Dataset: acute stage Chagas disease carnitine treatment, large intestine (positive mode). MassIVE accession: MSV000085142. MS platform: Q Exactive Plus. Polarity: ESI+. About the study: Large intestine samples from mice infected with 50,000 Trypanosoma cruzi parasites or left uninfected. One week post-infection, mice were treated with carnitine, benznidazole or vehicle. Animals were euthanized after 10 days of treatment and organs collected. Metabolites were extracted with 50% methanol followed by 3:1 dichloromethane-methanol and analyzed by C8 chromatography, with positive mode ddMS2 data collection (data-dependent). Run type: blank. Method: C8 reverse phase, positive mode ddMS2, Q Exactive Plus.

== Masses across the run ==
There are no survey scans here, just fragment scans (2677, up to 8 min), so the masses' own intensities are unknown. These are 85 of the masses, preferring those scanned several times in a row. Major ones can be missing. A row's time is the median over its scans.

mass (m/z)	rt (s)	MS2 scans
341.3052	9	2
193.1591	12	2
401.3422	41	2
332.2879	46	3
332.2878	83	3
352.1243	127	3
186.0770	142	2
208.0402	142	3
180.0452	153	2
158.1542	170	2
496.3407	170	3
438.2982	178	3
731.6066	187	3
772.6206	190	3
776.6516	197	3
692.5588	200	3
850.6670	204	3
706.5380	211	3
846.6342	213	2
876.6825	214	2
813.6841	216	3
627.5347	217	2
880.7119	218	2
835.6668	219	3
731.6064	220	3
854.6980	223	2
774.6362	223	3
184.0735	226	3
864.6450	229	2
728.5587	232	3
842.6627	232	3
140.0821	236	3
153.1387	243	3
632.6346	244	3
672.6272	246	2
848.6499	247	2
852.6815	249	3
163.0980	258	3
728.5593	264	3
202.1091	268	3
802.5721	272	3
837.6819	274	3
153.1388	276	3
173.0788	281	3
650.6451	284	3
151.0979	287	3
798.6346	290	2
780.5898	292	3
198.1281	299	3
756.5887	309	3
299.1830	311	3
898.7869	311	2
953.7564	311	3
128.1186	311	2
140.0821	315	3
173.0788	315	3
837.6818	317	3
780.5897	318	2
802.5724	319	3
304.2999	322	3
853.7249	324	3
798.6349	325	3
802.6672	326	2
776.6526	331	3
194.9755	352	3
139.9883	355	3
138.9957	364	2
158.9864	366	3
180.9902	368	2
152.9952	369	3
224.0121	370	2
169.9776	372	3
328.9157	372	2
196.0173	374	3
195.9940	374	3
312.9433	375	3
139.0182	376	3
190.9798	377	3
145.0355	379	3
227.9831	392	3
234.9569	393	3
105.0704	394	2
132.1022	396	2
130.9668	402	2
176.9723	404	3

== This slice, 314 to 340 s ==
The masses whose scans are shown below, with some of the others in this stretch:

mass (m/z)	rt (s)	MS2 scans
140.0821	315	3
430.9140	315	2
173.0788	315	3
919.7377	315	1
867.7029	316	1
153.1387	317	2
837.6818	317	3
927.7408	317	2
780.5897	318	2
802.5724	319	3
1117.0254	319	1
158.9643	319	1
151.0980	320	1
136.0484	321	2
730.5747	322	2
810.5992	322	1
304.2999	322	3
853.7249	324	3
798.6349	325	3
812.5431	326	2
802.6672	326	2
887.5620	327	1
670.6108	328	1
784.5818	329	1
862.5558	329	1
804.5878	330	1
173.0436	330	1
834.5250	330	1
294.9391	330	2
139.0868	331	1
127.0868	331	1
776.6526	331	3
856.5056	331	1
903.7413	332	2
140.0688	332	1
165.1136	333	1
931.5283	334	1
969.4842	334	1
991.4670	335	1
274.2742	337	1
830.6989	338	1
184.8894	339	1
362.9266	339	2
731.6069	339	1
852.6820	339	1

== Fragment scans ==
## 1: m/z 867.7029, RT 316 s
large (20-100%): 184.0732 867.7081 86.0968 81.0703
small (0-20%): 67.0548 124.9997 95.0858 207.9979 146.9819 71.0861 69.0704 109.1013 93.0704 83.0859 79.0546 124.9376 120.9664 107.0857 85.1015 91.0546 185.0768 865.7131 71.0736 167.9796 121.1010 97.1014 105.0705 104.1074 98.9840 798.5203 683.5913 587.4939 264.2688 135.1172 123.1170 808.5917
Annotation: Small ions: 109.1013 C8H13+, 107.0857 C8H11+, 95.0858 C7H11+, 93.0704 C7H9+, 91.0546 C7H7+, 86.0968 C5H12N+, 85.1015 C6H13+, 83.0859 C6H11+, 81.0703 C6H9+, 79.0546 C6H7+, 71.0861 C5H11+, 69.0704 C5H9+, 67.0548 C5H7+.

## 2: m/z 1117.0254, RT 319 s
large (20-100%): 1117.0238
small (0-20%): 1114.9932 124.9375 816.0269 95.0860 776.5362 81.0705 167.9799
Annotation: Small ions: 95.0860 C7H11+, 81.0705 C6H9+.

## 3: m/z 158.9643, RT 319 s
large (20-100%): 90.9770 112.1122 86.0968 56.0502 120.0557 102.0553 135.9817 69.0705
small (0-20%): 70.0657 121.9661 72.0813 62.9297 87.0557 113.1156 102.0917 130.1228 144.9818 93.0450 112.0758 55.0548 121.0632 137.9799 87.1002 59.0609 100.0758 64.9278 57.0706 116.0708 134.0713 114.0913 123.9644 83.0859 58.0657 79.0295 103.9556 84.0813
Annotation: Not annotated.

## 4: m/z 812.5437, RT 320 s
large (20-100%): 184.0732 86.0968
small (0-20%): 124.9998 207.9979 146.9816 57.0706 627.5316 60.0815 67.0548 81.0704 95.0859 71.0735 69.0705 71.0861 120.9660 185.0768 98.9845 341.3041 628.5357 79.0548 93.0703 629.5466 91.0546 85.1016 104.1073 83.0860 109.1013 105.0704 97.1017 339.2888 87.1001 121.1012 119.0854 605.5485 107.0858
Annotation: Likely formula C44H78NO10P ([M+H]+, ion C44H79NO10P+).
Annotated peaks:
  184.0732 C5H15NO4P+
  124.9998 C2H6O4P+
  95.0859 C7H11+
  86.0968 C5H12N+
  81.0704 C6H9+
  67.0548 C5H7+
  60.0815 C3H10N+
  57.0706 C4H9+

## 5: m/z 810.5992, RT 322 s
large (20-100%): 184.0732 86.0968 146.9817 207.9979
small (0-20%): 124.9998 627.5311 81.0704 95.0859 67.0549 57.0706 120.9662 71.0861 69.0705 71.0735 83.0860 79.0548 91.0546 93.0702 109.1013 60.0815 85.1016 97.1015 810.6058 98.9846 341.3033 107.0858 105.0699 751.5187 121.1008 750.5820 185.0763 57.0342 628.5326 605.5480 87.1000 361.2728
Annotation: Likely formula C46H84NO8P ([M+H]+, ion C46H85NO8P+). A better scan would help confirm this.
Annotated peaks:
  810.6058 C46H85NO8P+ precursor
  184.0732 C5H15NO4P+
  124.9998 C2H6O4P+
  109.1013 C8H13+
  107.0858 C8H11+
  98.9846 H4O4P+
  97.1015 C7H13+
  95.0859 C7H11+
  93.0702 C7H9+
  91.0546 C7H7+
  86.0968 C5H12N+
  85.1016 C6H13+
  83.0860 C6H11+
  81.0704 C6H9+
  79.0548 C6H7+
  71.0861 C5H11+
  69.0705 C5H9+
  67.0549 C5H7+
  60.0815 C3H10N+
  57.0706 C4H9+

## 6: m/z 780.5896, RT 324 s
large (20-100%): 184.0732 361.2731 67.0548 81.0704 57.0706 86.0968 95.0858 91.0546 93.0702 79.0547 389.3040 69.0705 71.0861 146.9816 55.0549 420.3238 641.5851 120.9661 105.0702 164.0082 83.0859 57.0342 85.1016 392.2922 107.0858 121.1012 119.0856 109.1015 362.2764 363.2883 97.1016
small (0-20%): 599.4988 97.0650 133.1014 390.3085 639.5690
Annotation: Small ions: 133.1014 C10H13+, 119.0856 C9H11+, 109.1015 C8H13+, 107.0858 C8H11+, 105.0702 C8H9+, 97.1016 C7H13+, 97.0650 C6H9O+, 95.0858 C7H11+, 93.0702 C7H9+, 91.0546 C7H7+, 86.0968 C5H12N+, 85.1016 C6H13+, 83.0859 C6H11+, 81.0704 C6H9+, 79.0547 C6H7+, 71.0861 C5H11+, 69.0705 C5H9+, 67.0548 C5H7+. Commonly read as 91.0546 (benzyl or tropylium), though other structures fit.

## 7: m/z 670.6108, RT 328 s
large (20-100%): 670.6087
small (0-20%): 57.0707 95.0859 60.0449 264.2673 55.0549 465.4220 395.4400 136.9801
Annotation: Lipid Cer 42:2;O2 (C42H81NO3, [M+Na]+); chains and positions are not fixed. Another ion of the same compound would help confirm this.
Annotated peaks:
  670.6087 C42H81NNaO3+ precursor
  264.2673 C16H35NNa+
  95.0859 C7H11+
  60.0449 C2H6NO+
  57.0707 C4H9+
  55.0549 C4H7+

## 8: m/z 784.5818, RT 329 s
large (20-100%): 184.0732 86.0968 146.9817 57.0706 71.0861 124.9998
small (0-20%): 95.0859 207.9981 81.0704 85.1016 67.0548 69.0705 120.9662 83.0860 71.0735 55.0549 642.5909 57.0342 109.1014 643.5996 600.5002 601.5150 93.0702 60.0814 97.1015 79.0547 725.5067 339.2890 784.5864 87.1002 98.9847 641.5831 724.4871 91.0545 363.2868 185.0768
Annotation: The ion is C42H84NNaO8P+.
Annotated peaks:
  784.5864 C42H84NNaO8P+ precursor
  207.9981 C3H8NNaO6P+
  146.9817 C2H5NaO4P+
  109.1014 C8H13+
  97.1015 C7H13+
  95.0859 C7H11+
  93.0702 C7H9+
  86.0968 C5H12N+
  85.1016 C6H13+
  83.0860 C6H11+
  81.0704 C6H9+
  79.0547 C6H7+
  71.0861 C5H11+
  69.0705 C5H9+
  67.0548 C5H7+
  60.0814 C3H10N+
  57.0706 C4H9+
  57.0342 C3H5O+
  55.0549 C4H7+

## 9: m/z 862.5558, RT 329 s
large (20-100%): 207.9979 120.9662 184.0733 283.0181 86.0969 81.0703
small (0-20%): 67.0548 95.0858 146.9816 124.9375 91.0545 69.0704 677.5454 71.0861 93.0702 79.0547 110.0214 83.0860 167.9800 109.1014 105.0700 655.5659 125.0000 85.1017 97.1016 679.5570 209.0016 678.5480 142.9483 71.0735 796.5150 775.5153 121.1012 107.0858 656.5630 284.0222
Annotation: Small ions: 109.1014 C8H13+, 105.0700 C8H9+, 97.1016 C7H13+, 95.0858 C7H11+, 93.0702 C7H9+, 91.0545 C7H7+, 86.0969 C5H12N+, 85.1017 C6H13+, 83.0860 C6H11+, 81.0703 C6H9+, 79.0547 C6H7+, 71.0861 C5H11+, 69.0704 C5H9+, 67.0548 C5H7+.

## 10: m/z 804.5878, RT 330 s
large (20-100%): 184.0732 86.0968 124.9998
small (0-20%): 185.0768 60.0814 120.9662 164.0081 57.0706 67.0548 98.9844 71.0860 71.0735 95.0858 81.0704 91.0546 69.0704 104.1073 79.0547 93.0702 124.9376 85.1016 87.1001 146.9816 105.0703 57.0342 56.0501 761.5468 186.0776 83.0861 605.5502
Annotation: Best ion formula, uncertain: C47H83NO7P+.
Annotated peaks:
  184.0732 C5H15NO4P+
  124.9998 C2H6O4P+
  86.0968 C5H12N+
  60.0814 C3H10N+
  57.0706 C4H9+

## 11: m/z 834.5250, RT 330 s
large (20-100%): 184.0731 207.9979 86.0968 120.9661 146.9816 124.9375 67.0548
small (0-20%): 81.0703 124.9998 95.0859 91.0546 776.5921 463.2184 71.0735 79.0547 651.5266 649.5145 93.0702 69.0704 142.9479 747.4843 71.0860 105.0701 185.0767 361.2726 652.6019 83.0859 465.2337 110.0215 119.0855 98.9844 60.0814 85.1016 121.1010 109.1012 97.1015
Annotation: Appears at about the same time as scan 4, and together they fit one molecule, C44H78NO10P, as [M+H]+ there and [M+Na]+ here. That would make the ion C44H78NNaO10P+.
Annotated peaks:
  361.2726 C21H38NaO3+
  207.9979 C3H8NNaO6P+
  146.9816 C2H5NaO4P+
  119.0855 C9H11+
  110.0215 C3H5NNaO2+
  109.1012 C8H13+
  105.0701 C8H9+
  97.1015 C7H13+
  95.0859 C7H11+
  93.0702 C7H9+
  91.0546 C7H7+
  86.0968 C5H12N+
  85.1016 C6H13+
  83.0859 C6H11+
  81.0703 C6H9+
  79.0547 C6H7+
  71.0860 C5H11+
  69.0704 C5H9+
  67.0548 C5H7+
  60.0814 C3H10N+

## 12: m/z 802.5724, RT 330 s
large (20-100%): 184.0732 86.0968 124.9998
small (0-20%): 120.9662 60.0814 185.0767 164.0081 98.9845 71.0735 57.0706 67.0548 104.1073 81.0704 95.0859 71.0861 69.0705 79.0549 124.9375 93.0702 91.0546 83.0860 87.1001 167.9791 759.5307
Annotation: Formula only (level 4): ion C47H81NO7P+; adduct uncertain.
Annotated peaks:
  184.0732 C5H15NO4P+
  124.9998 C2H6O4P+
  86.0968 C5H12N+
  60.0814 C3H10N+

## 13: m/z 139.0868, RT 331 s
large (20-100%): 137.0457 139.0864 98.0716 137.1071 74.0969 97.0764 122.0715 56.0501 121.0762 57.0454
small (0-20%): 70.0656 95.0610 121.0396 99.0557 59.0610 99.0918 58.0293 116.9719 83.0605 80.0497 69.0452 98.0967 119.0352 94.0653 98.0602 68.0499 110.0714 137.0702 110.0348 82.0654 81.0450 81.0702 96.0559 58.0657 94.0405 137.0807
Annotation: Best ion formula, uncertain: C7H11N2O+.

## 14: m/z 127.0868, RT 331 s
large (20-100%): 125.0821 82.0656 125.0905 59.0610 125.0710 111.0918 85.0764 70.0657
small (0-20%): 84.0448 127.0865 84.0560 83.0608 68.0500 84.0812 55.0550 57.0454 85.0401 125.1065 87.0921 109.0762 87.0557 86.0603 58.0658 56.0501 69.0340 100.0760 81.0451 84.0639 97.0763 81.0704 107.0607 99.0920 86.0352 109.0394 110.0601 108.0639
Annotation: The ion is C6H11N2O+.
Annotated peaks:
  127.0865 C6H11N2O+ precursor
  109.0762 C6H9N2+ loss of H2O
  100.0760 C5H10NO+ loss of HCN
  97.0763 C5H9N2+ loss of CH2O
  87.0557 C3H7N2O+ loss of C3H4
  86.0603 C4H8NO+ loss of C2H3N
  85.0764 C4H9N2+ loss of C2H2O
  85.0401 C3H5N2O+ loss of C3H6
  84.0812 C5H10N+ loss of HNCO
  84.0448 C4H6NO+ loss of C2H5N
  83.0608 C4H7N2+ loss of C2H4O
  82.0656 C5H8N+ loss of CH3NO
  81.0451 C4H5N2+ loss of C2H6O
  70.0657 C4H8N+ loss of C2H3NO
  69.0340 C4H5O+ loss of C2H6N2
  68.0500 C4H6N+ loss of C2H5NO
  59.0610 C2H7N2+ loss of C4H4O
  58.0658 C3H8N+ loss of C3H3NO
  57.0454 C2H5N2+ loss of C4H6O
  56.0501 C3H6N+ loss of C3H5NO
  55.0550 C4H7+ loss of C2H4N2O

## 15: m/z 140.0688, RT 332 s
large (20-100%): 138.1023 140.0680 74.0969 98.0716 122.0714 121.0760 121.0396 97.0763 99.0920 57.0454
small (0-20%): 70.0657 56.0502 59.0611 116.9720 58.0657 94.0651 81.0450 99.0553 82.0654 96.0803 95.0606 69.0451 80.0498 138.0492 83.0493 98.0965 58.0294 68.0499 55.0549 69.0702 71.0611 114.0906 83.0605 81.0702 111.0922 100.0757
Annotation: Small ions: 99.0553 C4H7N2O+, 98.0716 C4H8N3+, 95.0606 C5H7N2+, 94.0651 C6H8N+, 81.0450 C4H5N2+, 70.0657 C4H8N+, 69.0451 C3H5N2+, 58.0657 C3H8N+. Commonly read as 70.0657 (proline immonium), though other structures fit.

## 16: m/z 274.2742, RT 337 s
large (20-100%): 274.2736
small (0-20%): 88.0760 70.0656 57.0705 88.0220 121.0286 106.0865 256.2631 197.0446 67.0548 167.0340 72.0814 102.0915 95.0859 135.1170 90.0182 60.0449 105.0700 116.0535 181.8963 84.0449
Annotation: The ion is C16H36NO2+. Likely class: Fatty Acyls.
Annotated peaks:
  274.2736 C16H36NO2+ precursor
  256.2631 C16H34NO+ loss of H2O
  135.1170 C10H15+
  95.0859 C7H11+
  67.0548 C5H7+
  57.0705 C4H9+

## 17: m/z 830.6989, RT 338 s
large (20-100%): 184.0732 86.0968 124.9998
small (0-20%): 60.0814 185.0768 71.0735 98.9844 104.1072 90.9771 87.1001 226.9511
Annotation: Lipid: PC O-40:1 (C48H96NO7P, [M+H]+).
Annotated peaks:
  184.0732 C5H15NO4P+
  124.9998 C2H6O4P+
  86.0968 C5H12N+
  60.0814 C3H10N+

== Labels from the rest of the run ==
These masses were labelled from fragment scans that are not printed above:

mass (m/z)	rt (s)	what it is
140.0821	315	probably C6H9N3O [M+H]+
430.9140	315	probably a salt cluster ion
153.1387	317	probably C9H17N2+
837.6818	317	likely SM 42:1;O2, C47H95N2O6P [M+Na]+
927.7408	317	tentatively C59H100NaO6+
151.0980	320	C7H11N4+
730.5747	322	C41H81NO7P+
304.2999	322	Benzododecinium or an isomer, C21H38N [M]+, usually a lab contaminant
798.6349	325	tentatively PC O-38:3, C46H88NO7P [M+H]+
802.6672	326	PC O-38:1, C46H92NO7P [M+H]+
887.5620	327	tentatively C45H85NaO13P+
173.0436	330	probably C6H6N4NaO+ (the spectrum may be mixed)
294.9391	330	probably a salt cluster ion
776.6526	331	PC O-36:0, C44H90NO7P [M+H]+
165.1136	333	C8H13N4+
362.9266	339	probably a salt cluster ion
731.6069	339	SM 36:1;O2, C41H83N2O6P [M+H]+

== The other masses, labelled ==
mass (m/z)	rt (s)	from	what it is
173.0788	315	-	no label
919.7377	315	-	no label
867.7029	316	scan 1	no label
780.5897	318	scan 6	no label
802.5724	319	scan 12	C47H81NO7P+
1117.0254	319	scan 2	no label
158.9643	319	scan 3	no label
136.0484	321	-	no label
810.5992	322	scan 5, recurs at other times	probably C46H84NO8P [M+H]+ (perhaps background, or a peak's tail)
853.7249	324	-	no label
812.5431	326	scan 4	probably C44H78NO10P [M+H]+
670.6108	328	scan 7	likely Cer 42:2;O2, C42H81NO3 [M+Na]+
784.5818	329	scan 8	C42H84NNaO8P+
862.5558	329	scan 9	no label
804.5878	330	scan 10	tentatively C47H83NO7P+
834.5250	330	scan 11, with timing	probably [M+Na]+ of the molecule that gives 812.5431 (C44H78NO10P)
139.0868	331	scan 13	tentatively C7H11N2O+
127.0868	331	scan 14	C6H11N2O+
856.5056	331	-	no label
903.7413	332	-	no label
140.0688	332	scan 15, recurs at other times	no label (perhaps background, or a peak's tail)
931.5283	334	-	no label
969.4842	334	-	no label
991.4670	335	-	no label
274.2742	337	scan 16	C16H36NO2+
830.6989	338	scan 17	PC O-40:1, C48H96NO7P [M+H]+
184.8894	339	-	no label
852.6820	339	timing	probably [M+Na]+ of the molecule that gives 830.6989 (PC O-40:1)

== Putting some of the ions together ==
- At 326 s, 2 masses probably come from one molecule, C44H78NO10P: 812.5431 [M+H]+ and 834.5250 [M+Na]+.
- At 338 s, 2 masses probably come from one molecule, PC O-40:1 (C48H96NO7P): 830.6989 [M+H]+ and 852.6820 [M+Na]+.